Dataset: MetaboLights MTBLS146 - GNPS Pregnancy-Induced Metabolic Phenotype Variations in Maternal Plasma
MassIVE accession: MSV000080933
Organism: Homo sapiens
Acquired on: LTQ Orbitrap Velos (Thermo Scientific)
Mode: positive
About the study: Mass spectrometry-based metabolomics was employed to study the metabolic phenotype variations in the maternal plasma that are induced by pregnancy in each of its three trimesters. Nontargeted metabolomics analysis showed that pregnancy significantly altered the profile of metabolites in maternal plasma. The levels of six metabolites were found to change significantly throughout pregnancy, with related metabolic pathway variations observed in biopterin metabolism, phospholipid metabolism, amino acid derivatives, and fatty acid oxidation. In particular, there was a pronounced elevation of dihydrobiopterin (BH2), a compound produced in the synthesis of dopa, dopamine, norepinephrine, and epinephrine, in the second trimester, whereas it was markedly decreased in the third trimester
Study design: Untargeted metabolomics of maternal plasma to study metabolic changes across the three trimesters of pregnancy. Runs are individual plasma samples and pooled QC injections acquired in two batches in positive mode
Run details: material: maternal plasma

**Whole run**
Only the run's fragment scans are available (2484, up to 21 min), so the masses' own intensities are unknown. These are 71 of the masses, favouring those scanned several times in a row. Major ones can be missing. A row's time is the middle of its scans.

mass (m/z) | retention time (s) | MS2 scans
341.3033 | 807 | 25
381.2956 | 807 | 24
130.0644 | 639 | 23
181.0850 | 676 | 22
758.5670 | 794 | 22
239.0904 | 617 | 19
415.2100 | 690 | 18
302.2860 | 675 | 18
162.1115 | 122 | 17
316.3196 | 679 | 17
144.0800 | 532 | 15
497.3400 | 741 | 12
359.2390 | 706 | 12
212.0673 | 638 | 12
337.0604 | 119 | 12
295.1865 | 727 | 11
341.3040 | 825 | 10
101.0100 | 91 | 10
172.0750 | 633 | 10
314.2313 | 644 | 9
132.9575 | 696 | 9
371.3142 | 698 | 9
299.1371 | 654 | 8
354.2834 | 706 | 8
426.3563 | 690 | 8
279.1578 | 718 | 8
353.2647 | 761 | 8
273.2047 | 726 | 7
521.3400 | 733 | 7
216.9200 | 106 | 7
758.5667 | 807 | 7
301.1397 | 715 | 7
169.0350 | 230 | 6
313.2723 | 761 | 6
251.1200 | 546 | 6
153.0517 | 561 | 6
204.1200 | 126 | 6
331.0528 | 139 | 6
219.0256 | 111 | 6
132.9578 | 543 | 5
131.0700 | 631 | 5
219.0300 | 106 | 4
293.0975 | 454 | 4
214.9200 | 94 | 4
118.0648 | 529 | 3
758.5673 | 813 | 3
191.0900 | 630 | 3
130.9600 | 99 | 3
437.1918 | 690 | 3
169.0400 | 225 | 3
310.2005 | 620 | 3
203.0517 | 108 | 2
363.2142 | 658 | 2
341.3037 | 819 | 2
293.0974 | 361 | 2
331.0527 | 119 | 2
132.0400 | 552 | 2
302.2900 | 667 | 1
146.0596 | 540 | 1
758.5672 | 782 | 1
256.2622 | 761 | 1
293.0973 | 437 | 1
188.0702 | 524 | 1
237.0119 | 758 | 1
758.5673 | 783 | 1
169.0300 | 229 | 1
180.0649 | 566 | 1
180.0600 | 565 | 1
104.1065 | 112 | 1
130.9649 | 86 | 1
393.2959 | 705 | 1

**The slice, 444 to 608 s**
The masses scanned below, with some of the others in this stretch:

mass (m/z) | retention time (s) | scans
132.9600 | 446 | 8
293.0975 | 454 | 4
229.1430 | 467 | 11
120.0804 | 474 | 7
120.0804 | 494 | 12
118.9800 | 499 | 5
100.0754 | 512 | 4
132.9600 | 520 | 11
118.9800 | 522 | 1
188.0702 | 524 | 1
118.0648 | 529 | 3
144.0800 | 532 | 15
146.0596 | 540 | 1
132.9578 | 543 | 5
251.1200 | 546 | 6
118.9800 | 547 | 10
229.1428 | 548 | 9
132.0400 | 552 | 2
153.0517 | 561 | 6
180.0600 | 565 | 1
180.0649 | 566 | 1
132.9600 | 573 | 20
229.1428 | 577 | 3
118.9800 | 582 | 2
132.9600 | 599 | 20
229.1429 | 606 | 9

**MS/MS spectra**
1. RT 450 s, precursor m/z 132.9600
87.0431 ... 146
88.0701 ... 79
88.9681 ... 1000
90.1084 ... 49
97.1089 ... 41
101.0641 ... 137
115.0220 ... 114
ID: Reads as inorganic or metal-containing ion. This scan alone may not settle the call. (p = 0.78)

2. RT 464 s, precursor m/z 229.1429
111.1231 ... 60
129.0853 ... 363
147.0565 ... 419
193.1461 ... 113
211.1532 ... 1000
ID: Best ion formula, uncertain: C12H21O4+. This scan alone may not settle the call. Some main peaks are unassigned, so the spectrum may be mixed.

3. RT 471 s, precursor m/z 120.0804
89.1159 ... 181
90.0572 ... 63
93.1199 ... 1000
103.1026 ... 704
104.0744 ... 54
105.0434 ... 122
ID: Best ion formula, uncertain: C8H10N+. This scan alone may not settle the call. Some main peaks are unassigned, so the spectrum may be mixed.

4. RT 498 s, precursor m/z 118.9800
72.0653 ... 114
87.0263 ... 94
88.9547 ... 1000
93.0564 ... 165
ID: Reads as inorganic or metal-containing ion. This scan alone may not settle the call. (p = 0.78)

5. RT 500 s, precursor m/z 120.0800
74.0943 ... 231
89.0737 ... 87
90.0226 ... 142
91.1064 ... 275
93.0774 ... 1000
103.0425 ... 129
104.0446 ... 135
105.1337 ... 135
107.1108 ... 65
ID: Best ion formula, uncertain: C8H10N+. This scan alone may not settle the call. Some main peaks are unassigned, so the spectrum may be mixed.

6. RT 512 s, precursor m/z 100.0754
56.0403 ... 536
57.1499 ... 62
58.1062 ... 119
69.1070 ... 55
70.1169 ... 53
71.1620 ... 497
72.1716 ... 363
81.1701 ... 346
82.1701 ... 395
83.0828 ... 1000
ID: Best ion formula, uncertain: C5H10NO+. Some main peaks are unassigned, so the spectrum may be mixed.

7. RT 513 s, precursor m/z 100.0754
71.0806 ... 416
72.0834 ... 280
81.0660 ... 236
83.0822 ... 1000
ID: Best ion formula, uncertain: C5H10NO+. Some main peaks are unassigned, so the spectrum may be mixed.

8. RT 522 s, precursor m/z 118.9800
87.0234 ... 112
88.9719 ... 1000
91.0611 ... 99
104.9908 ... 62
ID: Reads as inorganic or metal-containing ion. This scan alone may not settle the call. (p = 0.78)

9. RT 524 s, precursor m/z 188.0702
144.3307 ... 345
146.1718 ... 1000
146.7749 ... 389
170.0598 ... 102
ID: Best ion formula, uncertain: C11H10NO2+. Some main peaks are unassigned, so the spectrum may be mixed.

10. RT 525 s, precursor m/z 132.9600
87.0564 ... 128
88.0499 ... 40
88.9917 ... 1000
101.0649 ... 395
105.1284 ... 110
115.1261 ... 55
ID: Reads as inorganic or metal-containing ion. This scan alone may not settle the call. (p = 0.78)

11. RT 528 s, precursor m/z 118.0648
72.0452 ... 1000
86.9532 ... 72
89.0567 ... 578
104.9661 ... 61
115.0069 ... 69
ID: Best ion formula, uncertain: C8H8N+. This scan alone may not settle the call. Some main peaks are unassigned, so the spectrum may be mixed.

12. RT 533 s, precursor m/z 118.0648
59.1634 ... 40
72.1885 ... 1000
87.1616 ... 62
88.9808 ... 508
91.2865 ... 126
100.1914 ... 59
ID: Best ion formula, uncertain: C8H8N+. This scan alone may not settle the call. Some main peaks are unassigned, so the spectrum may be mixed.

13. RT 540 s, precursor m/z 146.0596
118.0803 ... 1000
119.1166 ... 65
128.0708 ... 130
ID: Best ion formula, uncertain: C9H8NO+. This scan alone may not settle the call. Some main peaks are unassigned, so the spectrum may be mixed.

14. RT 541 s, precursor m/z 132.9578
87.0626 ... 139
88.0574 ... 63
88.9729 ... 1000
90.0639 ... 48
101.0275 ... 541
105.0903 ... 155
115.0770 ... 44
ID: Reads as inorganic or metal-containing ion. This scan alone may not settle the call. (p = 0.70)

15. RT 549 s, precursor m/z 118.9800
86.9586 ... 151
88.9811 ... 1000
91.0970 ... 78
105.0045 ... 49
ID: Reads as inorganic or metal-containing ion. This scan alone may not settle the call. (p = 0.78)

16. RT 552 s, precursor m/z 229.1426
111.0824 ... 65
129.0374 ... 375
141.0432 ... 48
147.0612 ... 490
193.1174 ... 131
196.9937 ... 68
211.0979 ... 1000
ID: The ion is C12H21O4+. This scan alone may not settle the call. Some main peaks are unassigned, so the spectrum may be mixed.

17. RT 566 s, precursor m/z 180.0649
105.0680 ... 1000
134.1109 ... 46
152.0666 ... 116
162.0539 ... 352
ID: The ion is C9H10NO3+. This scan alone may not settle the call. Some main peaks are unassigned, so the spectrum may be mixed.

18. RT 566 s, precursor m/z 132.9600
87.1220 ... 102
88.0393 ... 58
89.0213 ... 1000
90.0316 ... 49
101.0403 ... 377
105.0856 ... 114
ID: Reads as inorganic or metal-containing ion. This scan alone may not settle the call. (p = 0.78)

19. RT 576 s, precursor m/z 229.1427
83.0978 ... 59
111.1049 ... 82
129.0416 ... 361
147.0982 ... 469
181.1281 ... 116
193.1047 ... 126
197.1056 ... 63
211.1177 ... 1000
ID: Best ion formula, uncertain: C12H21O4+. This scan alone may not settle the call. Some main peaks are unassigned, so the spectrum may be mixed.

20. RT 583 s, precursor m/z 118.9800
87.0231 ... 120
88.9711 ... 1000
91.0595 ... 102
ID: Reads as inorganic or metal-containing ion. This scan alone may not settle the call. (p = 0.78)

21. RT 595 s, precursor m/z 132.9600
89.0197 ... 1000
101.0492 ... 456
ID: Reads as inorganic or metal-containing ion. This scan alone may not settle the call. (p = 0.78)

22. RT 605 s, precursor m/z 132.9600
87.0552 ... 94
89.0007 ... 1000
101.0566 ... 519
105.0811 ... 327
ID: Reads as inorganic or metal-containing ion. This scan alone may not settle the call. (p = 0.78)

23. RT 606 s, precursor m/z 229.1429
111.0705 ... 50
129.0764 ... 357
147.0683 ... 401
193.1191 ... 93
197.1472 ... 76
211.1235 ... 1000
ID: The ion is C12H21O4+. This scan alone may not settle the call. Some main peaks are unassigned, so the spectrum may be mixed.

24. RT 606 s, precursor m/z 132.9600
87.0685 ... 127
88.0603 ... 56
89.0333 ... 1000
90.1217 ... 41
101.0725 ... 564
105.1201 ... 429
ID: Reads as inorganic or metal-containing ion. This scan alone may not settle the call. (p = 0.78)

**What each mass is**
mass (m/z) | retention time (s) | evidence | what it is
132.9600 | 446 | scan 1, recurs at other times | probably an inorganic or metal-containing ion (perhaps background, or a peak's tail)
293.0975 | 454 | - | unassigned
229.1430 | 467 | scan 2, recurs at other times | tentatively C12H21O4+ (the spectrum may be mixed) (perhaps background, or a peak's tail)
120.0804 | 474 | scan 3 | tentatively C8H10N+ (the spectrum may be mixed)
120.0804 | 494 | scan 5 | tentatively C8H10N+ (the spectrum may be mixed)
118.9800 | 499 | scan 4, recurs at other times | probably an inorganic or metal-containing ion (perhaps background, or a peak's tail)
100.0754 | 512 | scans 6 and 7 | tentatively C5H10NO+ (the spectrum may be mixed)
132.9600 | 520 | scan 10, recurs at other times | probably an inorganic or metal-containing ion (perhaps background, or a peak's tail)
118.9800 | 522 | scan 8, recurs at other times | probably an inorganic or metal-containing ion (perhaps background, or a peak's tail)
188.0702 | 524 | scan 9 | tentatively C11H10NO2+ (the spectrum may be mixed)
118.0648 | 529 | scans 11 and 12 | tentatively C8H8N+ (the spectrum may be mixed)
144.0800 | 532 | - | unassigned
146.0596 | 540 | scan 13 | tentatively C9H8NO+ (the spectrum may be mixed)
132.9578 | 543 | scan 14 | probably an inorganic or metal-containing ion
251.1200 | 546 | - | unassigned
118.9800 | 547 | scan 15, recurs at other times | probably an inorganic or metal-containing ion (perhaps background, or a peak's tail)
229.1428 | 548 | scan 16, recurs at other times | probably C12H21O4+ (the spectrum may be mixed) (perhaps background, or a peak's tail)
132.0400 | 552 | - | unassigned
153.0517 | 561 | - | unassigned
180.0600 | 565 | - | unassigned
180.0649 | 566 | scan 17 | probably C9H10NO3+ (the spectrum may be mixed)
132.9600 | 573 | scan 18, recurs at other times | probably an inorganic or metal-containing ion (perhaps background, or a peak's tail)
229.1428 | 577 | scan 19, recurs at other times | tentatively C12H21O4+ (the spectrum may be mixed) (perhaps background, or a peak's tail)
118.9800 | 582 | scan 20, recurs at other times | probably an inorganic or metal-containing ion (perhaps background, or a peak's tail)
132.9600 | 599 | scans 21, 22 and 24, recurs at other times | probably an inorganic or metal-containing ion (perhaps background, or a peak's tail)
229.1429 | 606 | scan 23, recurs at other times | probably C12H21O4+ (the spectrum may be mixed) (perhaps background, or a peak's tail)